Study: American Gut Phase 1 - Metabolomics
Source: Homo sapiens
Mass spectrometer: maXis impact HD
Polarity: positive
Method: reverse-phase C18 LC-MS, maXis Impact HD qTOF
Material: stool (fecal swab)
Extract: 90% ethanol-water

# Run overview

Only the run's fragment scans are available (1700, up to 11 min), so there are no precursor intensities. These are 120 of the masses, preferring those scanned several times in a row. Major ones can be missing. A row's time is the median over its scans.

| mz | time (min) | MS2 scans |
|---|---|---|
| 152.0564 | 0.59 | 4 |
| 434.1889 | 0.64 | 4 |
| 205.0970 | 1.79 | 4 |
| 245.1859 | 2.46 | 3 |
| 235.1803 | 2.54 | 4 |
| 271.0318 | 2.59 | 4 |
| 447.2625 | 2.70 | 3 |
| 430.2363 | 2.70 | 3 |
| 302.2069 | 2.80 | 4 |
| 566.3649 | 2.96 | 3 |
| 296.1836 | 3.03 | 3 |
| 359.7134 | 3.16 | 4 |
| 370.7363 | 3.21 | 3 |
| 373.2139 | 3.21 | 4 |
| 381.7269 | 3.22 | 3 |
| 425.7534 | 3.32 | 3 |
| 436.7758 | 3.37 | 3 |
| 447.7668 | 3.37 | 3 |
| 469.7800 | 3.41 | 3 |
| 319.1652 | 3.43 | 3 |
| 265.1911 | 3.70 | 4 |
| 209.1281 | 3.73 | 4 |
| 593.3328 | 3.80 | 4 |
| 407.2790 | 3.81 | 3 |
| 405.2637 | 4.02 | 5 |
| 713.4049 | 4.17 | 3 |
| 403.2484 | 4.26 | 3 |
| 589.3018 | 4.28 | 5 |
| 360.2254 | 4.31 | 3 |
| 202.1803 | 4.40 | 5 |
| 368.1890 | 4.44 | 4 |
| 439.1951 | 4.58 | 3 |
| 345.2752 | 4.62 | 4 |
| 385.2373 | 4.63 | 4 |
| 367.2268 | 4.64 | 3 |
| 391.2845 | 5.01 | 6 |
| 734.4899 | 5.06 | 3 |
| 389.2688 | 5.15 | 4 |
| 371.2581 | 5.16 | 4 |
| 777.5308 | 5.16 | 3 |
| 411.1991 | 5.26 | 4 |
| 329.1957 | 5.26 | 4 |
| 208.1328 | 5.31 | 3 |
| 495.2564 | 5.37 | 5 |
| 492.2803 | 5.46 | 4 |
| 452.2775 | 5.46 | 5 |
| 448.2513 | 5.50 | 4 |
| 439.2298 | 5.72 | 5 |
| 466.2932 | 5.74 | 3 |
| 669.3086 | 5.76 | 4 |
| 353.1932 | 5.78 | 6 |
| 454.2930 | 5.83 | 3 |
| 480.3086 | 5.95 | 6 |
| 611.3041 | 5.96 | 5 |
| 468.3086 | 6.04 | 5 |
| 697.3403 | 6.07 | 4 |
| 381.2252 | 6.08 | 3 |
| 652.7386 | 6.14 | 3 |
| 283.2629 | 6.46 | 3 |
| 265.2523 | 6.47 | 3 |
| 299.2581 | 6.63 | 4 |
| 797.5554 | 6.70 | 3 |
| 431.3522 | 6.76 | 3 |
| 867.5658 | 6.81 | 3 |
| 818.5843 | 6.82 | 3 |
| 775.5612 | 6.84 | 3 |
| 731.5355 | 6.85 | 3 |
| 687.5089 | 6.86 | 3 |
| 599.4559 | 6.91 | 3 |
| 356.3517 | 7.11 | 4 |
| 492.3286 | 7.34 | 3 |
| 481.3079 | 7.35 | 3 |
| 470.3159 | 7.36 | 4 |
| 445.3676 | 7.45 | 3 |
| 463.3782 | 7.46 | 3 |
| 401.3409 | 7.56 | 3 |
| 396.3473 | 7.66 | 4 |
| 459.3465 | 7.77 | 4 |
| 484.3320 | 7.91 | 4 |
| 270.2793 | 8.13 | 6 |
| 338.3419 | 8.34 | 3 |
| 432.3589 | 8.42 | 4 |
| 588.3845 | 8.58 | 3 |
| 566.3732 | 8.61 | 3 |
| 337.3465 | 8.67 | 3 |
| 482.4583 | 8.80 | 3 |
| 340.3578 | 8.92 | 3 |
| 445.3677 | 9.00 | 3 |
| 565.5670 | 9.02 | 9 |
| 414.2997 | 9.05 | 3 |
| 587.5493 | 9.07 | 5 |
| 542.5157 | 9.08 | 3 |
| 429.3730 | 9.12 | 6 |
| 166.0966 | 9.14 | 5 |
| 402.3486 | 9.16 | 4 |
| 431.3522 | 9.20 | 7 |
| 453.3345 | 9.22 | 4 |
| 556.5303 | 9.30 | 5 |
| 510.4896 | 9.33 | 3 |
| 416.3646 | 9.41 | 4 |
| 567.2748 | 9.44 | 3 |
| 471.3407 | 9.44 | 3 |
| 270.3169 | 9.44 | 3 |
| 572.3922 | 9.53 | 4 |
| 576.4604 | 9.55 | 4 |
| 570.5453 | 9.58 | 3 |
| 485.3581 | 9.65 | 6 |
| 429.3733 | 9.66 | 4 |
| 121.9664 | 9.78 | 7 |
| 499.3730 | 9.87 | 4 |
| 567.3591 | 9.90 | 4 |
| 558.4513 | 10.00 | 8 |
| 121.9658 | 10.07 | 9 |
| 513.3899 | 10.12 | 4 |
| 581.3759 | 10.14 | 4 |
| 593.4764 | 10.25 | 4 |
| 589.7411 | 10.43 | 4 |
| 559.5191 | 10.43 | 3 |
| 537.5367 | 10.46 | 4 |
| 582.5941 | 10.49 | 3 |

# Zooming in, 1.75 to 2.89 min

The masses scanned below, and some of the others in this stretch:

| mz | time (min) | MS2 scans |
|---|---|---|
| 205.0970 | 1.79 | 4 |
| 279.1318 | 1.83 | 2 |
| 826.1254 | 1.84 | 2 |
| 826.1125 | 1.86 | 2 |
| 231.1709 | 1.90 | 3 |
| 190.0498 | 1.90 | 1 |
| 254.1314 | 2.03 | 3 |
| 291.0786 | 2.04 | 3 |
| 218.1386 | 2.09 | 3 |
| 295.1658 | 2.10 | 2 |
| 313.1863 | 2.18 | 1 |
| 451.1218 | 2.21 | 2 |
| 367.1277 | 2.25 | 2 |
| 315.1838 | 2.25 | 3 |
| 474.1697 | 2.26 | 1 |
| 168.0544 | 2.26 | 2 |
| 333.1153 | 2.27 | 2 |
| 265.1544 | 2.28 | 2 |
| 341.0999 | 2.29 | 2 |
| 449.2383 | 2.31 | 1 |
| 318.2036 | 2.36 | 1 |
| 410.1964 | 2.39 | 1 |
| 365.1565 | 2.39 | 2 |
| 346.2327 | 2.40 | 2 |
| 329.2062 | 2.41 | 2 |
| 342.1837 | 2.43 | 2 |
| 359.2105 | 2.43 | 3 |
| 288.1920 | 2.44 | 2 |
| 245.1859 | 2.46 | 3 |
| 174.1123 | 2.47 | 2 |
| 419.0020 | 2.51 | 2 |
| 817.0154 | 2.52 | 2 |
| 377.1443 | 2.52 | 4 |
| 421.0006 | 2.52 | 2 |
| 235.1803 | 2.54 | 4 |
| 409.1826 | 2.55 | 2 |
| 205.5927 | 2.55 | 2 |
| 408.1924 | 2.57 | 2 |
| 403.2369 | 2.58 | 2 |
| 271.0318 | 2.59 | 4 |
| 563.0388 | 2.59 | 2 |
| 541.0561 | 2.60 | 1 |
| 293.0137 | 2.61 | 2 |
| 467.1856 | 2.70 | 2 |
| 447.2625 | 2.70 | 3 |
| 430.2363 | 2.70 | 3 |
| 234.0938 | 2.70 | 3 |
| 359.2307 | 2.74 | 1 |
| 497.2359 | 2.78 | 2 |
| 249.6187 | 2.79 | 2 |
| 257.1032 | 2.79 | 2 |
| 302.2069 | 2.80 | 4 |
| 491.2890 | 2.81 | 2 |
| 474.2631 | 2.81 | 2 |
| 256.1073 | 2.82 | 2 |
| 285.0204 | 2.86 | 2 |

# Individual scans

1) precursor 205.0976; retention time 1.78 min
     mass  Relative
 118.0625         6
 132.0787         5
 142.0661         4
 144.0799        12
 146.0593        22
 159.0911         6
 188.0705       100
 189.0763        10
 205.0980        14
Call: Putatively Tryptophan (C11H12N2O2, [M+H]+): NC(Cc1c[nH]c2ccccc12)C(=O)O The isomer O=C(O)CNCc1c[nH]c2ccccc12 fits about as well. Belongs to Organoheterocyclic compounds / Indoles and derivatives.
Peaks: 205.0980 C11H13N2O2+ precursor | 188.0705 C11H10NO2+ loss of NH3 | 159.0911 C10H11N2+ loss of CH2O2 | 146.0593 C9H8NO+ loss of C2H5NO | 144.0799 C10H10N+ loss of CH3NO2

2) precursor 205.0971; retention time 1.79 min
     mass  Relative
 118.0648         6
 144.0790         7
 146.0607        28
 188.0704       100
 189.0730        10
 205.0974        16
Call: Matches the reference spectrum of Tryptophan. Formula C11H12N2O2, ion [M+H]+, structure NC(Cc1c[nH]c2ccccc12)C(=O)O. Could also be O=C(O)CNCc1c[nH]c2ccccc12. Belongs to Organoheterocyclic compounds > Indoles and derivatives.
Peaks: 205.0974 C11H13N2O2+ precursor | 188.0704 C11H10NO2+ loss of NH3 | 146.0607 C9H8NO+ loss of C2H5NO | 118.0648 C8H8N+ loss of C3H5NO2

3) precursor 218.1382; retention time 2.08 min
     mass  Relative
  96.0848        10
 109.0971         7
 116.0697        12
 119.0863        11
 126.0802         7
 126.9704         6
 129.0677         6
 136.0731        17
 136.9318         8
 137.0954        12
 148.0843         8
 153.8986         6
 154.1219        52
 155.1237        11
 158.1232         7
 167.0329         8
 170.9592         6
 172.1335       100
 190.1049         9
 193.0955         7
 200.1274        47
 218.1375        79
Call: The ion is C10H20NO4+. Class: Carboxylic acids and derivatives.
Peaks: 218.1375 C10H20NO4+ precursor | 200.1274 C10H18NO3+ loss of H2O | 172.1335 C9H18NO2+ loss of CH2O2 | 154.1219 C9H16NO+ loss of CH2O2 + H2O | 137.0954 C9H13O+ | 119.0863 C9H11+ | 116.0697 C5H10NO2+

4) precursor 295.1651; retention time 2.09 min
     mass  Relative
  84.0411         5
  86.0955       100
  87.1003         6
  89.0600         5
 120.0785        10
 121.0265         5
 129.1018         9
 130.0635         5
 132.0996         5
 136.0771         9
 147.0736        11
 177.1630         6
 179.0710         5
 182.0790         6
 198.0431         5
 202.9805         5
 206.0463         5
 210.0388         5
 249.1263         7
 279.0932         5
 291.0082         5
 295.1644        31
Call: Likely formula C15H22N2O4 ([M+H]+, ion C15H23N2O4+). Class: Carboxylic acids and derivatives.
Peaks: 295.1644 C15H23N2O4+ precursor | 179.0710 C10H11O3+ | 177.1630 C13H21+ | 129.1018 C6H13N2O+ | 86.0955 C5H12N+
Chance of each structure for C15H22N2O4 [M+H]+: H-Leu-Tyr-OH, CC(C)CC(N)C(=O)NC(Cc1ccc(O)cc1)C(=O)O, p=0.32 | Ile-Tyr, CCC(C)C(N)C(=O)NC(Cc1ccc(O)cc1)C(=O)O, p=0.09 | not listed, p=0.59

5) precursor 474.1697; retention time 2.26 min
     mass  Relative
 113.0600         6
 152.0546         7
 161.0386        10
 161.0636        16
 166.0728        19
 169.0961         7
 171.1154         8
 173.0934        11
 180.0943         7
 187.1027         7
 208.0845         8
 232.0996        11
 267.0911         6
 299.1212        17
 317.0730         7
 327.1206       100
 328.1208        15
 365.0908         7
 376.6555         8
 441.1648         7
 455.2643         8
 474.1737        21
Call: Small ions: 113.0600 C6H9O2+.

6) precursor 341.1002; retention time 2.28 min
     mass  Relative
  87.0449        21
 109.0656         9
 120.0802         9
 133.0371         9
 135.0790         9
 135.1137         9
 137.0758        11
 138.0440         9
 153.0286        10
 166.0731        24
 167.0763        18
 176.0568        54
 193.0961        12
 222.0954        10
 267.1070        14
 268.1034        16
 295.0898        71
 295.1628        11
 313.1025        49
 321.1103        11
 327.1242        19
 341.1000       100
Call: Tentative composition C15H13N6O4+. A better scan would help confirm this.

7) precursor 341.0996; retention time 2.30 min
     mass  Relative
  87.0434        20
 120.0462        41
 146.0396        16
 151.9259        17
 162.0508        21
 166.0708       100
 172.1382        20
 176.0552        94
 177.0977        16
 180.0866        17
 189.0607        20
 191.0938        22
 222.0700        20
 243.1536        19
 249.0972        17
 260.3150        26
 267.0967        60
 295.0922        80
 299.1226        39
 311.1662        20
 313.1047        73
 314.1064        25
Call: Losses from the precursor: CO to 313.1047. Small ions: 87.0434 C4H7O2+.

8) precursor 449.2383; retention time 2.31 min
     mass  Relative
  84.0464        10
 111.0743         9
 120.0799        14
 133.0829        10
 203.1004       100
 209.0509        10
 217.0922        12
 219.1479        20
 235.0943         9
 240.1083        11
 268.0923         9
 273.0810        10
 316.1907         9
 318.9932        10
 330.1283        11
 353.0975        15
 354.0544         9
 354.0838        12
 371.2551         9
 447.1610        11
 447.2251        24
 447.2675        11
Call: Small ions: 120.0799 C8H10N+.

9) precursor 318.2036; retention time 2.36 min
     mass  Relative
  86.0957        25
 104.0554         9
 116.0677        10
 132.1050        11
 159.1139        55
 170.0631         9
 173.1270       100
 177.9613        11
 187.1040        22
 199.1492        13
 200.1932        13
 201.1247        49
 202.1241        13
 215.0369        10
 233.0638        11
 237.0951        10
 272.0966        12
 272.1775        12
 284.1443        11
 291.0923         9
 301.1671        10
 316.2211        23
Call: Tentative composition C14H28N3O5+. A better scan would help confirm this.

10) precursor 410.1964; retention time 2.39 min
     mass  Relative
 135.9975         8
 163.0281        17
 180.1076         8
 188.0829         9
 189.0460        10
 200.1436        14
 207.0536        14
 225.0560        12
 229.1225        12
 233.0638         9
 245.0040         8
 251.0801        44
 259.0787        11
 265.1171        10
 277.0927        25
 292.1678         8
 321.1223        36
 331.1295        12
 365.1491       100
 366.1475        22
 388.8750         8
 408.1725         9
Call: Tentative composition C24H28NO5+. A better scan would help confirm this. Much of the strong signal is not assigned to this ion.

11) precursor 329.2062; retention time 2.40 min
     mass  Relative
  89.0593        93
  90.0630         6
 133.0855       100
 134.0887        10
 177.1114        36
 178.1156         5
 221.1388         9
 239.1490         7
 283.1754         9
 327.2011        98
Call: Small ions: 133.0855 C6H13O3+, 89.0593 C4H9O2+.

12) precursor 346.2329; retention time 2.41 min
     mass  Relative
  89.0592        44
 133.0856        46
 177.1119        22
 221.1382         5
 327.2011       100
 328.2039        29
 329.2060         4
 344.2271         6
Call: Small ions: 133.0856 C6H13O3+, 89.0592 C4H9O2+.

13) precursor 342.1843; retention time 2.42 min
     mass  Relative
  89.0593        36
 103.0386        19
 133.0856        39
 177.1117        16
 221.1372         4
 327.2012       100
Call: Probably not a sample metabolite as such: magnesium adduct ion, MgC18H28N3S+.

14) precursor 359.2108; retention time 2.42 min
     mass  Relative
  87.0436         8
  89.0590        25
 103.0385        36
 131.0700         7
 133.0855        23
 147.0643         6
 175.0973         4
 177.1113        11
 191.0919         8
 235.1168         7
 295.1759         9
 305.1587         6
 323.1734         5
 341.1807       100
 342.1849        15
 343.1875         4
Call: Probably not a sample metabolite as such: magnesium adduct ion, MgC17H35O4S+.

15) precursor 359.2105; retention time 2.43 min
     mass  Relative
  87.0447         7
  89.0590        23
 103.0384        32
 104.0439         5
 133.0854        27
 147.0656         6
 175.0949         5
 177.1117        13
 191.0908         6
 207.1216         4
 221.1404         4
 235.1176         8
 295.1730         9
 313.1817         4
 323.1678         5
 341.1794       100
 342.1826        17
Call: Probably not a sample metabolite as such: magnesium adduct ion, MgC17H35O4S+.

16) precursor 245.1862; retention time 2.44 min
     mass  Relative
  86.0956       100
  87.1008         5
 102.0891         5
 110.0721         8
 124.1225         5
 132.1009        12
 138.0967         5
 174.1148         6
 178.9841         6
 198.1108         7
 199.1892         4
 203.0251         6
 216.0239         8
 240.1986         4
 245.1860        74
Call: [M+H]+ of C12H24N2O3; a weak lead is Leucylleucine, CC(C)CC(N)C(=O)NC(CC(C)C)C(=O)O or something close to it. Class: Carboxylic acids and derivatives. A better scan would help confirm this.
Peaks: 245.1860 C12H25N2O3+ precursor | 132.1009 C6H14NO2+ | 86.0956 C5H12N+
Chance of each structure for C12H24N2O3 [M+H]+: Leucylleucine, CC(C)CC(N)C(=O)NC(CC(C)C)C(=O)O, p=0.20 | H-Leu-Ile-OH, CCC(C)C(NC(=O)C(N)CC(C)C)C(=O)O, p=0.08 | not listed, p=0.72

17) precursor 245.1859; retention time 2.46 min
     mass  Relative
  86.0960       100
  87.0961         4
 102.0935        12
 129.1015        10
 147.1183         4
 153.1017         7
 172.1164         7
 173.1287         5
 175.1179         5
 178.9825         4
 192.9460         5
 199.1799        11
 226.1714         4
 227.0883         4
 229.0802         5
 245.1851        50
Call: Likely formula C12H24N2O3 ([M+H]+, ion C12H25N2O3+). Class: Carboxylic acids and derivatives.
Peaks: 245.1851 C12H25N2O3+ precursor | 199.1799 C11H23N2O+ loss of CH2O2 | 173.1287 C8H17N2O2+ loss of C4H8O | 129.1015 C6H13N2O+ | 86.0960 C5H12N+
Chance of each structure for C12H24N2O3 [M+H]+: Leucylleucine, CC(C)CC(N)C(=O)NC(CC(C)C)C(=O)O, p=0.10 | H-Leu-Ile-OH, CCC(C)C(NC(=O)C(N)CC(C)C)C(=O)O, p=0.09 | H-Ile-Leu-OH, CCC(C)C(N)C(=O)NC(CC(C)C)C(=O)O, p=0.04 | not listed, p=0.77

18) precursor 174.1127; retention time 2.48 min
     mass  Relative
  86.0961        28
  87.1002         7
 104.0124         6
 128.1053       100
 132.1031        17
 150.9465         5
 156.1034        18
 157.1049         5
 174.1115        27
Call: The ion is C8H16NO3+. A better scan would help confirm this.

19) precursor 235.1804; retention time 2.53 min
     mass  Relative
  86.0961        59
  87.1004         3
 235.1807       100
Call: Likely formula C14H22N2O ([M+H]+, ion C14H23N2O+).
Peaks: 235.1807 C14H23N2O+ precursor | 86.0961 C5H12N+

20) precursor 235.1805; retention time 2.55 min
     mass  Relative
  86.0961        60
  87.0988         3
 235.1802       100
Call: Likely formula C14H22N2O ([M+H]+, ion C14H23N2O+).
Peaks: 235.1802 C14H23N2O+ precursor | 86.0961 C5H12N+

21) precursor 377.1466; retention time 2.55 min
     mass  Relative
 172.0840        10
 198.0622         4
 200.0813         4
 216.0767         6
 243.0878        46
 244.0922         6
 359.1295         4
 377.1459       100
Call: Riboflavin, Cc1cc2nc3c(=O)[nH]c(=O)nc-3n(CC(O)C(O)C(O)CO)c2cc1C; C17H20N4O6, [M+H]+. No standard was run. Class: Pteridines and derivatives.
Peaks: 377.1459 C17H21N4O6+ precursor | 243.0878 C12H11N4O2+ (piece *n1c2nc(=O)[nH]c(=O)c-2nc2cc(C)c(C)cc21) | 216.0767 C11H10N3O2+ | 200.0813 C11H10N3O+
Chance of each structure for C17H20N4O6 [M+H]+: Riboflavin, Cc1cc2nc3c(=O)[nH]c(=O)nc-3n(CC(O)C(O)C(O)CO)c2cc1C, p=0.91 | not listed, p=0.09

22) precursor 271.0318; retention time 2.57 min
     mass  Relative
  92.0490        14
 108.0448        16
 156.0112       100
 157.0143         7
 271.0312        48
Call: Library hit: sulfamethizole; C9H10N4O2S2; [M+H]+; Cc1nnc(NS(=O)(=O)c2ccc(N)cc2)s1. Belongs to Benzenoids / Benzene and substituted derivatives.
Peaks: 271.0312 C9H11N4O2S2+ precursor | 156.0112 C6H6NO2S+ (piece *S(=O)(=O)c1ccc(N)cc1) | 108.0448 C6H6NO+ | 92.0490 C6H6N+ (piece *c1ccc(N)cc1)

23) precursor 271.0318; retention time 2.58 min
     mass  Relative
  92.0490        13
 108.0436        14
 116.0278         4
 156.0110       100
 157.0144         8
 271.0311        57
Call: Putatively sulfamethizole (C9H10N4O2S2, [M+H]+): n1nc(NS(=O)(=O)c2ccc(N)cc2)sc1C. Class: Benzene and substituted derivatives.
Peaks: 271.0311 C9H11N4O2S2+ precursor | 156.0110 C6H6NO2S+ (piece *S(=O)(=O)c1ccc(N)cc1) | 116.0278 C3H6N3S+ | 108.0436 C6H6NO+ | 92.0490 C6H6N+ (piece *c1ccc(N)cc1)

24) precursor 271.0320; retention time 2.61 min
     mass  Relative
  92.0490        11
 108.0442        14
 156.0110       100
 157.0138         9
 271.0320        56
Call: [M+H]+, C9H10N4O2S2, Cc1nnc(NS(=O)(=O)c2ccc(N)cc2)s1, sulfamethizole [level 2]. Class: Benzene and substituted derivatives.
Peaks: 271.0320 C9H11N4O2S2+ precursor | 156.0110 C6H6NO2S+ (piece *S(=O)(=O)c1ccc(N)cc1) | 108.0442 C6H6NO+ | 92.0490 C6H6N+ (piece *c1ccc(N)cc1)

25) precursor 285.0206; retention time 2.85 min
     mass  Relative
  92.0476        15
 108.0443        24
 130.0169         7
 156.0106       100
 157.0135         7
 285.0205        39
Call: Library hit: Sulfachloropyridazine; C10H9ClN4O2S; [M+H]+; Nc1ccc(S(=O)(=O)Nc2ccc(Cl)nn2)cc1. Alternative with the same formula: Sulfaclozine (Nc1ccc(S(=O)(=O)Nc2cncc(Cl)n2)cc1). Class: Benzene and substituted derivatives.
Peaks: 285.0205 C10H10ClN4O2S+ precursor | 156.0106 C6H6NO2S+ | 130.0169 C4H5ClN3+ | 108.0443 C6H6NO+

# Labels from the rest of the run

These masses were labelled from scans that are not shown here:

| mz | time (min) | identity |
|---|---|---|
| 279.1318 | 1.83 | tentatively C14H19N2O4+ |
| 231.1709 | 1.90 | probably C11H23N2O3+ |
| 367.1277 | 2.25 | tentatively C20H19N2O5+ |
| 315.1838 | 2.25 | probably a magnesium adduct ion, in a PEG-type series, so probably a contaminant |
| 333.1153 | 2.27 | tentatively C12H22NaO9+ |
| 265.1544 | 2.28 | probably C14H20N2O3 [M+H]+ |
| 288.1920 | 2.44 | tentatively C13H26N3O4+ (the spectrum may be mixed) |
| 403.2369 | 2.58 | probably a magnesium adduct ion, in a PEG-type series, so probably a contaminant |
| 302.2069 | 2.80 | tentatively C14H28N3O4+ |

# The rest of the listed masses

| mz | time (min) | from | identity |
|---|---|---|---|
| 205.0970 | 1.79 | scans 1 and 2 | putatively Tryptophan or an isomer, C11H12N2O2 [M+H]+ |
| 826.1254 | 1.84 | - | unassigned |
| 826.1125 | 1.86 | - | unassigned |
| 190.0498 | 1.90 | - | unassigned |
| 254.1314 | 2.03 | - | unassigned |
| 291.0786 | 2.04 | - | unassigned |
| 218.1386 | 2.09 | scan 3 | C10H20NO4+ |
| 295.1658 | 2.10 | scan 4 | probably C15H22N2O4 [M+H]+ |
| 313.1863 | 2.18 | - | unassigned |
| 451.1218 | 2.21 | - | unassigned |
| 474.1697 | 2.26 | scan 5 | unassigned |
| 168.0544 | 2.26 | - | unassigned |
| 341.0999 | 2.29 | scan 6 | tentatively C15H13N6O4+ |
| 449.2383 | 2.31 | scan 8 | unassigned |
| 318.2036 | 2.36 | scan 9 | tentatively C14H28N3O5+ |
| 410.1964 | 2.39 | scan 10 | tentatively C24H28NO5+ (the spectrum may be mixed) |
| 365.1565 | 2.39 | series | probably a PEG-type polymer or detergent, one of a series 44.026 Da apart in neutral mass |
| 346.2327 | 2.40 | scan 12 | unassigned |
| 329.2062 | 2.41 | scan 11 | unassigned |
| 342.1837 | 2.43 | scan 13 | probably a magnesium adduct ion, in a PEG-type series, so probably a contaminant |
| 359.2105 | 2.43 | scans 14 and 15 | probably a magnesium adduct ion, in a PEG-type series, so probably a contaminant |
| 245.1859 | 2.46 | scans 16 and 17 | tentatively Leucylleucine or an isomer, C12H24N2O3 [M+H]+ |
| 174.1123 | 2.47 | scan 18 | probably C8H16NO3+ |
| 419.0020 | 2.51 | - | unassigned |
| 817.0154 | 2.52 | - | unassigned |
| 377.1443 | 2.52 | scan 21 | Riboflavin, C17H20N4O6 [M+H]+ |
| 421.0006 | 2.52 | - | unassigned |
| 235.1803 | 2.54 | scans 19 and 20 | probably C14H22N2O [M+H]+ |
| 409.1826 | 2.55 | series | probably a PEG-type polymer or detergent, one of a series 44.026 Da apart in neutral mass |
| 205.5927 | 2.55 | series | probably a PEG-type polymer or detergent, one of a series 44.026 Da apart in neutral mass |
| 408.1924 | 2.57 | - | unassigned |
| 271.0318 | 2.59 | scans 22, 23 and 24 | putatively sulfamethizole, C9H10N4O2S2 [M+H]+, often an added standard |
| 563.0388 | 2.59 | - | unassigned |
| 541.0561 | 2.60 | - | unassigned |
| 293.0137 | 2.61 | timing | probably [M+Na]+ of the molecule that gives 271.0318 (putatively sulfamethizole), often an added standard |
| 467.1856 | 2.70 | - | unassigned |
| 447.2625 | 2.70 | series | probably a PEG-type polymer or detergent, one of a series 44.026 Da apart in neutral mass |
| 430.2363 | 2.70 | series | probably a PEG-type polymer or detergent, one of a series 44.026 Da apart in neutral mass |
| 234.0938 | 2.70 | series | probably a PEG-type polymer or detergent, one of a series 44.026 Da apart in neutral mass |
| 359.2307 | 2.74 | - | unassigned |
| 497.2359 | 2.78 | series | probably a PEG-type polymer or detergent, one of a series 44.026 Da apart in neutral mass |
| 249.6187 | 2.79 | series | probably a PEG-type polymer or detergent, one of a series 44.026 Da apart in neutral mass |
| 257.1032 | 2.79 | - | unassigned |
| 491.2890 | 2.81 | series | probably a PEG-type polymer or detergent, one of a series 44.026 Da apart in neutral mass |
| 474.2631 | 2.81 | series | probably a PEG-type polymer or detergent, one of a series 44.026 Da apart in neutral mass |
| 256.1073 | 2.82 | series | probably a PEG-type polymer or detergent, one of a series 44.026 Da apart in neutral mass |
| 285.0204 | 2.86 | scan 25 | putatively Sulfachloropyridazine or an isomer, C10H9ClN4O2S [M+H]+, often an added standard |

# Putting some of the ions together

- At 2.59 min, 2 masses probably come from one molecule, putatively sulfamethizole (C9H10N4O2S2), often an added standard: 271.0318 [M+H]+ and 293.0137 [M+Na]+.